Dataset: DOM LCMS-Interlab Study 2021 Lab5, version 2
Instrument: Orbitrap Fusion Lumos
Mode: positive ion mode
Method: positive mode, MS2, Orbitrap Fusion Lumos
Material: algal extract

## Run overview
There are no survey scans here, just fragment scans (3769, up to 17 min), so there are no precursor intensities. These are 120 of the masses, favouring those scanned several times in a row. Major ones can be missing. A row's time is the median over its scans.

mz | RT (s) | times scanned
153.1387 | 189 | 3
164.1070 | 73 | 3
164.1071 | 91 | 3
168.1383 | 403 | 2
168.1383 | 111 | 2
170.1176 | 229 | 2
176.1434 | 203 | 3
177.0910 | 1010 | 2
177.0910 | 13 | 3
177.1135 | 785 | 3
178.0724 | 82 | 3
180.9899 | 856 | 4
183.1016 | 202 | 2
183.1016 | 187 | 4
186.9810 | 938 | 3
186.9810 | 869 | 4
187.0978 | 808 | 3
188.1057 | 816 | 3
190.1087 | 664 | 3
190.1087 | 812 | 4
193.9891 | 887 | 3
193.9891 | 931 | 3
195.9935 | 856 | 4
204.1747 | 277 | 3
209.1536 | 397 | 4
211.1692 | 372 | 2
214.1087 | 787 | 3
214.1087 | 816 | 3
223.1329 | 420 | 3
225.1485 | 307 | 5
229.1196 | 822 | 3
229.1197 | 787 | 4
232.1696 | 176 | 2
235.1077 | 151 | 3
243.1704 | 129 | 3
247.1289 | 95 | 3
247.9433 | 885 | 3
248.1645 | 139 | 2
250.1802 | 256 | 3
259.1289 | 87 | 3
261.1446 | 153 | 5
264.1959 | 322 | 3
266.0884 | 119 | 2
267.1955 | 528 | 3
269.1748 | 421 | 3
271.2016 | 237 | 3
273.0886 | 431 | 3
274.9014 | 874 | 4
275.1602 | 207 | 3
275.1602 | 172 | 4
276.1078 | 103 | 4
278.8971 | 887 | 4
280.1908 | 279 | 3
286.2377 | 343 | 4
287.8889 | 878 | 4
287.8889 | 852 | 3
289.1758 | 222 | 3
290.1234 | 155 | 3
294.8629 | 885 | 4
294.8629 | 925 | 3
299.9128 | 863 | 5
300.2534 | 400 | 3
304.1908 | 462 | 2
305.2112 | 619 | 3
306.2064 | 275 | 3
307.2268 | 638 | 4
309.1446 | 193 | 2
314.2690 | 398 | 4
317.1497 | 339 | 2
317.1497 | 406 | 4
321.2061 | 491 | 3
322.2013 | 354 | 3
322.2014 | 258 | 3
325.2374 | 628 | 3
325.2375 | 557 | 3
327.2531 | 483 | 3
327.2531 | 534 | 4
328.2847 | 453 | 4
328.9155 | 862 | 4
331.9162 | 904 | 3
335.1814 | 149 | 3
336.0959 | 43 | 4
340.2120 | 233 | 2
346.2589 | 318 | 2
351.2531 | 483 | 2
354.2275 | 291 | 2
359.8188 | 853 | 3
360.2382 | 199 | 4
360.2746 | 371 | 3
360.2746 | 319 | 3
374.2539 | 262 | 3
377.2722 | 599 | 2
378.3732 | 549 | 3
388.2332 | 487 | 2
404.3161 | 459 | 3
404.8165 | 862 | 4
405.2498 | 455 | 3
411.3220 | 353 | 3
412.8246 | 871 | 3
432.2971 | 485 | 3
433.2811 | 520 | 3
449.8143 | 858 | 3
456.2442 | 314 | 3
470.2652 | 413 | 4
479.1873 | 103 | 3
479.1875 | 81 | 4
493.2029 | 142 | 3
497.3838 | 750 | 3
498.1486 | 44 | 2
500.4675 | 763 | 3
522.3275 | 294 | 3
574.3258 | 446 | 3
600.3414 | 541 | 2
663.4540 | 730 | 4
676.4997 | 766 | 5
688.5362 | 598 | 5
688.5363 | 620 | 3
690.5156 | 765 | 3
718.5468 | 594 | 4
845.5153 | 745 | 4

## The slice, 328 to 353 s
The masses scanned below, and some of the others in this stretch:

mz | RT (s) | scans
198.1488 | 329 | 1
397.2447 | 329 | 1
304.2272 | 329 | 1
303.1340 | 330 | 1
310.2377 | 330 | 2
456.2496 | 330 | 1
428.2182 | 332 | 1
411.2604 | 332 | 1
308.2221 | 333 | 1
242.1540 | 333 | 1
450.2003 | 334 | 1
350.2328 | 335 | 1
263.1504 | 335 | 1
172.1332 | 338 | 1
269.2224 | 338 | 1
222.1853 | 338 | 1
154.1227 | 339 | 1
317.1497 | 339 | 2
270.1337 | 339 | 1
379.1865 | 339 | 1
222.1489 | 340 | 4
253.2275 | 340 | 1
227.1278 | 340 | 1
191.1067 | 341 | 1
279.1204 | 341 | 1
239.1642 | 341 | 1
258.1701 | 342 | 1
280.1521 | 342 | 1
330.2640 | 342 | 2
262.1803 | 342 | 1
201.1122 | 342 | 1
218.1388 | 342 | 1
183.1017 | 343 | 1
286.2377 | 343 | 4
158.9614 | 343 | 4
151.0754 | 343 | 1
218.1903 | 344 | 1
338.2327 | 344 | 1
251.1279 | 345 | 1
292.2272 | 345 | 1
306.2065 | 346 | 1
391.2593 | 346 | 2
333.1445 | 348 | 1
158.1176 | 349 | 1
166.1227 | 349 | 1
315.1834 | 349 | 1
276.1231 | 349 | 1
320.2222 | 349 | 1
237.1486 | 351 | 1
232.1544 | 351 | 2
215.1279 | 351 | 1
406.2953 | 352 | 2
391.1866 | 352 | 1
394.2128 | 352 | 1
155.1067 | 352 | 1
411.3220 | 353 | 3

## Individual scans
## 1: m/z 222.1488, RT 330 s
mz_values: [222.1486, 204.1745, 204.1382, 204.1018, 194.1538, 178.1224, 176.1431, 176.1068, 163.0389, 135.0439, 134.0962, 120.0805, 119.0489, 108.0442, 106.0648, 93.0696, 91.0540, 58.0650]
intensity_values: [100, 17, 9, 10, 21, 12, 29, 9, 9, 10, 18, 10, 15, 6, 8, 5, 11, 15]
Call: Composition C13H20NO2+; not identified further. (p = 0.99).
Fragment ions: 58.0650 C3H8N+; 91.0540 C7H7+; 93.0696 C7H9+; 106.0648 C7H8N+; 108.0442 C6H6NO+; 119.0489 C8H7O+; 120.0805 C8H10N+; 134.0962 C9H12N+ loss of C4H8O2; 135.0439 C8H7O2+ loss of C5H13N; 176.1068 C11H14NO+ loss of C2H6O; 176.1431 C12H18N+ loss of CH2O2; 178.1224 C11H16NO+ loss of C2H4O; 194.1538 C12H20NO+ loss of CO; 204.1382 C13H18NO+ loss of H2O; 222.1486 C13H20NO2+ (precursor)

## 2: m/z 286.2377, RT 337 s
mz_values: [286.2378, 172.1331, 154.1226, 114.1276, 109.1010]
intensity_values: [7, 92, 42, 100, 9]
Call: Ion C16H32NO3+, likely [M+H]+ of C16H31NO3; structure open. (p = 0.72).
Fragment ions: 109.1010 C8H13+; 114.1276 C7H16N+; 154.1226 C9H16NO+; 172.1331 C9H18NO2+; 286.2378 C16H32NO3+ (precursor)

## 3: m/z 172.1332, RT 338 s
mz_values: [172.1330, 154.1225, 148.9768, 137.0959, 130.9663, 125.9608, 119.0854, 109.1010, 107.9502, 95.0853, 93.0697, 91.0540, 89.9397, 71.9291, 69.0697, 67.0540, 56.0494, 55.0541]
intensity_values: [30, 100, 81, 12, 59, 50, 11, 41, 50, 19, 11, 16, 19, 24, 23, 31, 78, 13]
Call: Ion C9H18NO2+, likely [M+H]+ of C9H17NO2; structure open. (p = 0.79).
Fragment ions: 55.0541 C4H7+; 56.0494 C3H6N+; 67.0540 C5H7+; 69.0697 C5H9+; 91.0540 C7H7+; 93.0697 C7H9+; 95.0853 C7H11+ loss of C2H7NO2; 109.1010 C8H13+ loss of CH5NO2; 119.0854 C9H11+ loss of 2 H2O + NH3; 137.0959 C9H13O+ loss of H2O + NH3; 154.1225 C9H16NO+ loss of H2O; 172.1330 C9H18NO2+ (precursor)
Chance of each structure for C9H17NO2 [M+H]+: gabapentin, NCC1(CC(=O)O)CCCCC1 (45%); not listed (55%)

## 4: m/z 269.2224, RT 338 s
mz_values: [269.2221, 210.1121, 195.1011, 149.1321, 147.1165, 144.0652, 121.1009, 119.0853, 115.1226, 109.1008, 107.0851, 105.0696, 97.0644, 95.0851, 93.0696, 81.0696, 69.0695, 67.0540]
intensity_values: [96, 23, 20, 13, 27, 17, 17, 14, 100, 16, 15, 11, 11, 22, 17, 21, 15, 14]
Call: Small ions: 149.1321 C11H17+, 147.1165 C11H15+, 121.1009 C9H13+, 119.0853 C9H11+, 115.1226 C6H15N2+, 109.1008 C8H13+, 107.0851 C8H11+, 105.0696 C8H9+, 97.0644 C6H9O+, 95.0851 C7H11+, 93.0696 C7H9+, 81.0696 C6H9+, 69.0695 C5H9+, 67.0540 C5H7+. Formula candidates: C15H29N2O2+ 0.40.

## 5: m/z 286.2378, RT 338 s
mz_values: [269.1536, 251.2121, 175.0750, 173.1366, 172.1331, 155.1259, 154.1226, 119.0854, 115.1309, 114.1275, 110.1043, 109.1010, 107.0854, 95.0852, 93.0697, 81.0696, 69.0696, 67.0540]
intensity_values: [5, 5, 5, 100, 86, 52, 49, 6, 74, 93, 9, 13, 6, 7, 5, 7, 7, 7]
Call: Composition C16H32NO3+; not identified further. This scan alone may not settle the call. (p = 0.97).
Fragment ions: 67.0540 C5H7+; 69.0696 C5H9+; 81.0696 C6H9+; 93.0697 C7H9+; 95.0852 C7H11+; 107.0854 C8H11+; 109.1010 C8H13+; 114.1275 C7H16N+; 119.0854 C9H11+; 154.1226 C9H16NO+; 172.1331 C9H18NO2+

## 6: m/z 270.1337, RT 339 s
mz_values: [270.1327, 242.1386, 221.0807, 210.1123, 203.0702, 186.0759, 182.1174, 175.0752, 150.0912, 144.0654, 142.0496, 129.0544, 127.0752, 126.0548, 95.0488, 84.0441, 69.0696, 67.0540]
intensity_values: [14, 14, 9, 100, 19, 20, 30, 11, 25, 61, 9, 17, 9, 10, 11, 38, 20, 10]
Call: Composition C13H20NO5+; not identified further. (p = 0.99). Class: Carboxylic acids and derivatives.
Fragment ions: 67.0540 C5H7+; 69.0696 C5H9+; 84.0441 C4H6NO+; 95.0488 C6H7O+; 126.0548 C6H8NO2+; 127.0752 C7H11O2+; 129.0544 C6H9O3+; 142.0496 C6H8NO3+; 144.0654 C6H10NO3+; 150.0912 C9H12NO+; 175.0752 C11H11O2+; 182.1174 C10H16NO2+ loss of C3H4O3; 186.0759 C8H12NO4+ loss of C5H8O; 203.0702 C12H11O3+; 210.1123 C11H16NO3+ loss of C2H4O2; 221.0807 C12H13O4+; 242.1386 C12H20NO4+ loss of CO; 270.1327 C13H20NO5+ (precursor)

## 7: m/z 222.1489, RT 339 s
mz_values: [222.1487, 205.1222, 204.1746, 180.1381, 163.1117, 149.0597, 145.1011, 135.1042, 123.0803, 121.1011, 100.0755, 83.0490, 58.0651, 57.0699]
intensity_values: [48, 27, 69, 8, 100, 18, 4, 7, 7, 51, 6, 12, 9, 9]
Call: Composition C13H20NO2+; not identified further. (p = 0.99).
Fragment ions: 57.0699 C4H9+; 58.0651 C3H8N+; 83.0490 C5H7O+; 100.0755 C5H10NO+; 121.1011 C9H13+; 123.0803 C8H11O+ loss of C5H9NO; 145.1011 C11H13+ loss of C2H7NO2; 149.0597 C9H9O2+ loss of C4H11N; 163.1117 C11H15O+ loss of C2H5NO; 180.1381 C11H18NO+ loss of C2H2O; 205.1222 C13H17O2+ loss of NH3; 222.1487 C13H20NO2+ (precursor)

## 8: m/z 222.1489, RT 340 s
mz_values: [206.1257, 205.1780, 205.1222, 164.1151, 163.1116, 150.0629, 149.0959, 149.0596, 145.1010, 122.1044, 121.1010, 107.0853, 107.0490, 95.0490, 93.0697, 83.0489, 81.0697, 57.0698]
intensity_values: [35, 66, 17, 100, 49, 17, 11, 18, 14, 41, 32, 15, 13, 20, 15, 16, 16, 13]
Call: Composition C13H20NO2+; not identified further. This scan alone may not settle the call. (p = 0.97).
Fragment ions: 57.0698 C4H9+; 81.0697 C6H9+; 83.0489 C5H7O+; 93.0697 C7H9+; 95.0490 C6H7O+; 107.0490 C7H7O+; 107.0853 C8H11+; 121.1010 C9H13+; 145.1010 C11H13+ loss of C2H7NO2; 149.0596 C9H9O2+ loss of C4H11N; 149.0959 C10H13O+ loss of C3H7NO; 163.1116 C11H15O+ loss of C2H5NO; 205.1222 C13H17O2+ loss of NH3

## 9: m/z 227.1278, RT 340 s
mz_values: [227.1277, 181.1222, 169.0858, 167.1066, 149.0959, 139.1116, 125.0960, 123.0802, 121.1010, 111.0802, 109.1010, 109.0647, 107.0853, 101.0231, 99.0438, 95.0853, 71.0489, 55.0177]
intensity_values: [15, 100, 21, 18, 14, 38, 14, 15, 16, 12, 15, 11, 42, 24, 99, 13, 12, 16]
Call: Ion C12H19O4+, likely [M+H]+ of C12H18O4; structure open. (p = 0.81).
Fragment ions: 55.0177 C3H3O+; 71.0489 C4H7O+; 95.0853 C7H11+; 99.0438 C5H7O2+; 101.0231 C4H5O3+; 107.0853 C8H11+; 109.0647 C7H9O+; 109.1010 C8H13+; 111.0802 C7H11O+; 121.1010 C9H13+; 123.0802 C8H11O+; 125.0960 C8H13O+; 139.1116 C9H15O+ loss of C3H4O3; 149.0959 C10H13O+ loss of C2H6O3; 167.1066 C10H15O2+ loss of C2H4O2; 169.0858 C9H13O3+ loss of C3H6O; 181.1222 C11H17O2+ loss of CH2O2; 227.1277 C12H19O4+ (precursor)

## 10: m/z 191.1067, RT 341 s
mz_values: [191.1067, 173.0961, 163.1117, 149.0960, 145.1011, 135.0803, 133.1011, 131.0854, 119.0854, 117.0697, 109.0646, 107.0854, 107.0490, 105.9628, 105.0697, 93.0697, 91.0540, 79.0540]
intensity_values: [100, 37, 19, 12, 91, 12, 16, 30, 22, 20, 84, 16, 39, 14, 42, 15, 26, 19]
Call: Composition C12H15O2+; not identified further. (p = 1.00).
Fragment ions: 79.0540 C6H7+; 91.0540 C7H7+; 93.0697 C7H9+ loss of C5H6O2; 105.0697 C8H9+ loss of C4H6O2; 107.0490 C7H7O+ loss of C5H8O; 107.0854 C8H11+ loss of C4H4O2; 109.0646 C7H9O+ loss of C5H6O; 117.0697 C9H9+ loss of C3H6O2; 119.0854 C9H11+ loss of C3H4O2; 131.0854 C10H11+ loss of C2H4O2; 133.1011 C10H13+ loss of C2H2O2; 135.0803 C9H11O+ loss of C3H4O; 145.1011 C11H13+ loss of CH2O2; 149.0960 C10H13O+ loss of C2H2O; 163.1117 C11H15O+ loss of CO; 173.0961 C12H13O+ loss of H2O; 191.1067 C12H15O2+ (precursor)

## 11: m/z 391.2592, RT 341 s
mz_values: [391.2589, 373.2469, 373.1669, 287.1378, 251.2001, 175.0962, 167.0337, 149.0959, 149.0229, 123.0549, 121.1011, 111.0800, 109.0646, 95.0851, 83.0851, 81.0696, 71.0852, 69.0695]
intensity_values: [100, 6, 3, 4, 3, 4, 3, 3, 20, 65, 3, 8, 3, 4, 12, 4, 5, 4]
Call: Ion C22H35N2O4+, likely [M+H]+ of C22H34N2O4; structure open. (p = 0.76).
Fragment ions: 69.0695 C5H9+; 71.0852 C5H11+; 81.0696 C6H9+; 83.0851 C6H11+; 95.0851 C7H11+; 109.0646 C7H9O+; 111.0800 C7H11O+; 121.1011 C9H13+; 123.0549 C6H7N2O+; 149.0229 C8H5O3+; 149.0959 C10H13O+; 167.0337 C8H7O4+; 175.0962 C8H15O4+; 251.2001 C16H27O2+; 373.2469 C22H33N2O3+ loss of H2O; 391.2589 C22H35N2O4+ (precursor)

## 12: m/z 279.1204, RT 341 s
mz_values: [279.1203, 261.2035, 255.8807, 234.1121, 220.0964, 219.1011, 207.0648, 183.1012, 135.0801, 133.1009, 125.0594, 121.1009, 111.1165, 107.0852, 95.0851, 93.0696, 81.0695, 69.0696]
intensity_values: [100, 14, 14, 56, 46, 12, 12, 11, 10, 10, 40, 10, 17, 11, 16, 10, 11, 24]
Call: Composition C13H20NaO5+; not identified further. Another ion of the same compound would help confirm this. (p = 0.95).
Fragment ions: 69.0696 C5H9+; 81.0695 C6H9+; 93.0696 C7H9+; 95.0851 C7H11+; 107.0852 C8H11+; 111.1165 C8H15+; 121.1009 C9H13+; 125.0594 C7H9O2+; 133.1009 C10H13+; 135.0801 C9H11O+; 183.1012 C10H15O3+ loss of C3H5NaO2; 219.1011 C13H15O3+; 279.1203 C13H20NaO5+ (precursor)

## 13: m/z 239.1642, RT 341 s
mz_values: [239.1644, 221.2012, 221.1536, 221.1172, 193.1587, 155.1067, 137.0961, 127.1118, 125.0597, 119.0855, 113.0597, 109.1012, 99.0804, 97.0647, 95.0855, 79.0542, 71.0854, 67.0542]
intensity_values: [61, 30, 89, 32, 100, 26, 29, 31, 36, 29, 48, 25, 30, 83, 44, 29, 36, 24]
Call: Composition C14H23O3+; not identified further. (p = 1.00).
Fragment ions: 67.0542 C5H7+; 71.0854 C5H11+; 79.0542 C6H7+; 95.0855 C7H11+; 97.0647 C6H9O+; 99.0804 C6H11O+; 109.1012 C8H13+; 113.0597 C6H9O2+; 119.0855 C9H11+; 125.0597 C7H9O2+; 127.1118 C8H15O+; 137.0961 C9H13O+; 155.1067 C9H15O2+ loss of C5H8O; 193.1587 C13H21O+ loss of CH2O2; 221.1536 C14H21O2+ loss of H2O; 239.1644 C14H23O3+ (precursor)

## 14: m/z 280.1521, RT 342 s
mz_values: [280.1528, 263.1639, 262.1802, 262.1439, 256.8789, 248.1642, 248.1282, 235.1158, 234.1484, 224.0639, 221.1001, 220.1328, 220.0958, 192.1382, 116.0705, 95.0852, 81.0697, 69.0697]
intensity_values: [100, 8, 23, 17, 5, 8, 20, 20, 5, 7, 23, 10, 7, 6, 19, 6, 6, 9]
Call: Composition C13H23NNaO4+; not identified further. Another ion of the same compound would help confirm this.

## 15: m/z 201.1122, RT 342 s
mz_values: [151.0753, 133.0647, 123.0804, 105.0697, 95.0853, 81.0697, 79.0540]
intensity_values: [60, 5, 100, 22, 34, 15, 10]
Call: Composition C10H17O4+; not identified further. (p = 1.00).
Fragment ions: 79.0540 C6H7+; 81.0697 C6H9+; 95.0853 C7H11+; 105.0697 C8H9+; 123.0804 C8H11O+ loss of C2H6O3; 133.0647 C9H9O+; 151.0753 C9H11O2+

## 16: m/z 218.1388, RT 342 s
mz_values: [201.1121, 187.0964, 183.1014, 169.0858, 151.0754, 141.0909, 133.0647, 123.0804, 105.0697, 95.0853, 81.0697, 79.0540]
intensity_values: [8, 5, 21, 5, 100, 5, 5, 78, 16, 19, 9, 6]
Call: Composition C10H20NO4+; not identified further. (p = 1.00).
Fragment ions: 79.0540 C6H7+; 81.0697 C6H9+; 95.0853 C7H11+; 105.0697 C8H9+; 123.0804 C8H11O+; 133.0647 C9H9O+; 141.0909 C8H13O2+ loss of C2H7NO2; 151.0754 C9H11O2+; 169.0858 C9H13O3+; 183.1014 C10H15O3+ loss of H2O + NH3; 187.0964 C9H15O4+ loss of CH5N; 201.1121 C10H17O4+ loss of NH3

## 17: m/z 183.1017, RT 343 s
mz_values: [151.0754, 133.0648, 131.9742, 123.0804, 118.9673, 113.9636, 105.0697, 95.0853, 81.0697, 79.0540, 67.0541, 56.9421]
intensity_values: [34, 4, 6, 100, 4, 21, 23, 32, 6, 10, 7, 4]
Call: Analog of 2,6-Dimethoxy-4-methylphenol (COc1cc(C)cc(OC)c1O); mass difference +14.0157, +CH2. (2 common, 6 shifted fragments) So [M+H]+ of C10H14O3. The link is tentative.
Fragment ions: 67.0541 C5H7+; 79.0540 C6H7+; 81.0697 C6H9+; 95.0853 C7H11+ loss of C3H4O3; 105.0697 C8H9+ loss of C2H6O3; 123.0804 C8H11O+ loss of C2H4O2; 151.0754 C9H11O2+ loss of CH4O

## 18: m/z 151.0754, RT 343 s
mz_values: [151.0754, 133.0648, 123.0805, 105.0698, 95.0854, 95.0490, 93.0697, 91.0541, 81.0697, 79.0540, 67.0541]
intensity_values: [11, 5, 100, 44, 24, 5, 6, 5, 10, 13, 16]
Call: Composition C9H11O2+; not identified further. (p = 1.00).
Fragment ions: 67.0541 C5H7+ loss of C4H4O2; 79.0540 C6H7+ loss of C3H4O2; 81.0697 C6H9+ loss of C3H2O2; 91.0541 C7H7+ loss of C2H4O2; 93.0697 C7H9+ loss of C2H2O2; 95.0490 C6H7O+ loss of C3H4O; 95.0854 C7H11+ loss of C2O2; 105.0698 C8H9+ loss of CH2O2; 123.0805 C8H11O+ loss of CO; 133.0648 C9H9O+ loss of H2O; 151.0754 C9H11O2+ (precursor)

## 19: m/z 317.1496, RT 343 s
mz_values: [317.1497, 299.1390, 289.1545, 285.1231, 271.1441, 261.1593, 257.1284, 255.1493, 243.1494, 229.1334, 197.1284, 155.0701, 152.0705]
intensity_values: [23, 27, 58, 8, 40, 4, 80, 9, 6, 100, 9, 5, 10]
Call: Ion C17H21N2O4+, likely [M+H]+ of C17H20N2O4; structure open. (p = 0.83). Class: Tetrapyrroles and derivatives.
Fragment ions: 152.0705 C8H10NO2+; 155.0701 C8H11O3+; 197.1284 C10H17N2O2+; 229.1334 C14H17N2O+ loss of C3H4O3; 243.1494 C15H19N2O+ loss of C2H2O3; 255.1493 C16H19N2O+ loss of CH2O3; 257.1284 C15H17N2O2+ loss of C2H4O2; 261.1593 C15H21N2O2+ loss of C2O2; 271.1441 C16H19N2O2+ loss of CH2O2; 285.1231 C16H17N2O3+ loss of CH4O; 289.1545 C16H21N2O3+ loss of CO; 299.1390 C17H19N2O3+ loss of H2O; 317.1497 C17H21N2O4+ (precursor)
Chance of each structure for C17H20N2O4 [M+H]+: CCC1=C(C)C(=O)NC1=Cc1[nH]c(C=O)c(CCC(=O)O)c1C (in silico) (11%); CCC1=C(C)C(=Cc2[nH]c(C=O)c(CCC(=O)O)c2C)NC1=O (in silico) (5%); not listed (84%)

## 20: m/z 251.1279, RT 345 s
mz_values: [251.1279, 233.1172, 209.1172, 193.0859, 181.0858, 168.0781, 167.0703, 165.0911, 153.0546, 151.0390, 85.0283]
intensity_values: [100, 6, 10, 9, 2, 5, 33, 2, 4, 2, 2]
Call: Ion C14H19O4+, likely [M+H]+ of C14H18O4; structure open. (p = 0.94).
Fragment ions: 85.0283 C4H5O2+; 151.0390 C8H7O3+; 153.0546 C8H9O3+ loss of C6H10O; 165.0911 C10H13O2+ loss of C4H6O2; 167.0703 C9H11O3+ loss of C5H8O; 168.0781 C9H12O3+•; 181.0858 C10H13O3+ loss of C4H6O; 193.0859 C11H13O3+ loss of C3H6O; 209.1172 C12H17O3+ loss of C2H2O; 233.1172 C14H17O3+ loss of H2O; 251.1279 C14H19O4+ (precursor)

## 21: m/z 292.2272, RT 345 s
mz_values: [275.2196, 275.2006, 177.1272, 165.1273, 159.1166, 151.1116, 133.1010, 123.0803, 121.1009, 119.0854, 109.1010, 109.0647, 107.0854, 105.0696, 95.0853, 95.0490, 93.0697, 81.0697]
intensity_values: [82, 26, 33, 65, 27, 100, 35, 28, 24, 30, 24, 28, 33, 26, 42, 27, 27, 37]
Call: Ion C18H30NO2+, likely [M+NH4]+ of C18H26O2; structure open. (p = 0.85).
Fragment ions: 81.0697 C6H9+; 93.0697 C7H9+; 95.0490 C6H7O+; 95.0853 C7H11+; 105.0696 C8H9+; 107.0854 C8H11+; 109.0647 C7H9O+; 109.1010 C8H13+; 119.0854 C9H11+; 121.1009 C9H13+; 123.0803 C8H11O+; 133.1010 C10H13+; 151.1116 C10H15O+; 159.1166 C12H15+; 165.1273 C11H17O+; 177.1272 C12H17O+; 275.2006 C18H27O2+ loss of NH3

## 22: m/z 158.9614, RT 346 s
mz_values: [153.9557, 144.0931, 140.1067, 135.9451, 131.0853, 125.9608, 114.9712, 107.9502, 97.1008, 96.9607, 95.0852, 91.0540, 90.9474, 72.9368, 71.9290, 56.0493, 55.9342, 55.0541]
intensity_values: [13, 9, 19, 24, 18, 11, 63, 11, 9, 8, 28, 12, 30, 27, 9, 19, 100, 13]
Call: Likely salt cluster ion. (p = 0.80)

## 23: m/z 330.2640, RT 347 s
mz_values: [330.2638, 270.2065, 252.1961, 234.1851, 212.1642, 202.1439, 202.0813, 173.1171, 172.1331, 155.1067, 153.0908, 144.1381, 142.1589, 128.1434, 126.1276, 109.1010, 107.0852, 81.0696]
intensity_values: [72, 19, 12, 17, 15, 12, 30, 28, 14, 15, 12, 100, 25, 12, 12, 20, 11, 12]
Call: Ion C18H36NO4+, likely [M+H]+ of C18H35NO4; structure open. (p = 0.80).
Fragment ions: 81.0696 C6H9+; 107.0852 C8H11+; 109.1010 C8H13+; 126.1276 C8H16N+; 128.1434 C8H18N+; 142.1589 C9H20N+; 144.1381 C8H18NO+; 153.0908 C9H13O2+; 155.1067 C9H15O2+; 172.1331 C9H18NO2+; 173.1171 C9H17O3+; 202.1439 C10H20NO3+; 212.1642 C12H22NO2+; 234.1851 C15H24NO+; 252.1961 C15H26NO2+; 270.2065 C15H28NO3+ loss of C3H8O; 330.2638 C18H36NO4+ (precursor)

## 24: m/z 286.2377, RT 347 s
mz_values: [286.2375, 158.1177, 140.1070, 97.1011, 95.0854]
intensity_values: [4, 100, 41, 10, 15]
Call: Ion C16H32NO3+, likely [M+H]+ of C16H31NO3; structure open. (p = 0.76).
Fragment ions: 95.0854 C7H11+; 97.1011 C7H13+; 140.1070 C8H14NO+; 158.1177 C8H16NO2+; 286.2375 C16H32NO3+ (precursor)

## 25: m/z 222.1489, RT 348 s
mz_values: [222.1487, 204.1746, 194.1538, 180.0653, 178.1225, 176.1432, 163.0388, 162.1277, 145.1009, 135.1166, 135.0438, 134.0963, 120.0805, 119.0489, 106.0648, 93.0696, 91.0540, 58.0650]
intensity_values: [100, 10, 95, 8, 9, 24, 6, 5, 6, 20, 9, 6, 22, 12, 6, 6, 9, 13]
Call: Composition C13H20NO2+; not identified further. (p = 0.97).
Fragment ions: 58.0650 C3H8N+; 91.0540 C7H7+; 93.0696 C7H9+; 106.0648 C7H8N+; 119.0489 C8H7O+; 120.0805 C8H10N+; 134.0963 C9H12N+ loss of C4H8O2; 135.0438 C8H7O2+ loss of C5H13N; 135.1166 C10H15+ loss of C3H5NO2; 145.1009 C11H13+ loss of C2H7NO2; 162.1277 C11H16N+ loss of C2H4O2; 176.1432 C12H18N+ loss of CH2O2; 178.1225 C11H16NO+ loss of C2H4O; 194.1538 C12H20NO+ loss of CO; 222.1487 C13H20NO2+ (precursor)

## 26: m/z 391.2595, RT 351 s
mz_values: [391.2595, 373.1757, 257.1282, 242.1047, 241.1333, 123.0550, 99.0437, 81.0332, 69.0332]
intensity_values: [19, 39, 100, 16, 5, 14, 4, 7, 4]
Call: Ion formula probably C22H35N2O4+. This scan alone may not settle the call. Some main peaks are unassigned, so the spectrum may be mixed.

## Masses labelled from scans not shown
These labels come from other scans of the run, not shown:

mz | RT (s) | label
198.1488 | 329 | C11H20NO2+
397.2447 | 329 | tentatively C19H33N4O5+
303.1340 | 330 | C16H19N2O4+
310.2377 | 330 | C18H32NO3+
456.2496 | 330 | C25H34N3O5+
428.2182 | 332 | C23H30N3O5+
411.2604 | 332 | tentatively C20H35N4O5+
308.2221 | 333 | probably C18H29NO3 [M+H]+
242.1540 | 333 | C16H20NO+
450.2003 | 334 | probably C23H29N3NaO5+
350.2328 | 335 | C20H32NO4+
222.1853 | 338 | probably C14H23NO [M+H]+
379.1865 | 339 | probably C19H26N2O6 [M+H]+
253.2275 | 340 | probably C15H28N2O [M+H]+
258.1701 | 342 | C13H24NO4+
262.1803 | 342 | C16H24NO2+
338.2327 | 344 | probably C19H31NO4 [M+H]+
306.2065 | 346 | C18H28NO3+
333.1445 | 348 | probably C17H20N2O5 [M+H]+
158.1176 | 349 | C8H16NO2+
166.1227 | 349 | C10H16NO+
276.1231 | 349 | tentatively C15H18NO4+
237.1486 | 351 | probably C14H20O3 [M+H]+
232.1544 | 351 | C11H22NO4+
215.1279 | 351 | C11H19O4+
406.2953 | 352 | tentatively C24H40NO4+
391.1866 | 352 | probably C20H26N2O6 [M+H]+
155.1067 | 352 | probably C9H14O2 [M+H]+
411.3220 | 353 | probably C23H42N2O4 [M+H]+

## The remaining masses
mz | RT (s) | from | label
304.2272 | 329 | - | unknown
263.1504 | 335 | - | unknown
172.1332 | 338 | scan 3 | probably C9H17NO2 [M+H]+
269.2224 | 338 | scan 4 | unknown
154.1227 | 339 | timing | probably [M+H-H2O]+ of the molecule that gives 172.1332 (C9H17NO2)
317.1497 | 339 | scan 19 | probably C17H20N2O4 [M+H]+
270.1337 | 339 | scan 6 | C13H20NO5+
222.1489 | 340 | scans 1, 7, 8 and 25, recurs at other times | C13H20NO2+ (perhaps background, or a peak's tail)
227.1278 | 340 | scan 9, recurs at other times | probably C12H18O4 [M+H]+ (perhaps background, or a peak's tail)
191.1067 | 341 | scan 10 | C12H15O2+
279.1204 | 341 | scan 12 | probably C13H20NaO5+
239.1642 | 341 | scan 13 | C14H23O3+
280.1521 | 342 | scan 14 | probably C13H23NNaO4+
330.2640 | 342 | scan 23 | probably C18H35NO4 [M+H]+
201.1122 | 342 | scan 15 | C10H17O4+
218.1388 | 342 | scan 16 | C10H20NO4+
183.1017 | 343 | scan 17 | probably C10H14O3 [M+H]+
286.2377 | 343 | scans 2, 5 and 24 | probably C16H31NO3 [M+H]+
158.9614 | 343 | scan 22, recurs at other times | probably a salt cluster ion (perhaps background, or a peak's tail)
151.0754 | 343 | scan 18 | C9H11O2+
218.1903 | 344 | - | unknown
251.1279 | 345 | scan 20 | probably C14H18O4 [M+H]+
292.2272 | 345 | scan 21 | probably C18H26O2 [M+NH4]+
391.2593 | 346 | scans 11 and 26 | probably C22H34N2O4 [M+H]+
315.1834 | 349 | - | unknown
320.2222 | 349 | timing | probably [M+H-H2O]+ of the molecule that gives 338.2327 (C19H31NO4)
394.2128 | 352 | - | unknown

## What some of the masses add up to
- At 338 s, 2 masses probably come from one molecule, C9H17NO2: 172.1332 [M+H]+ and 154.1227 [M+H-H2O]+.
- At 344 s, 2 masses probably come from one molecule, C19H31NO4: 338.2327 [M+H]+ and 320.2222 [M+H-H2O]+.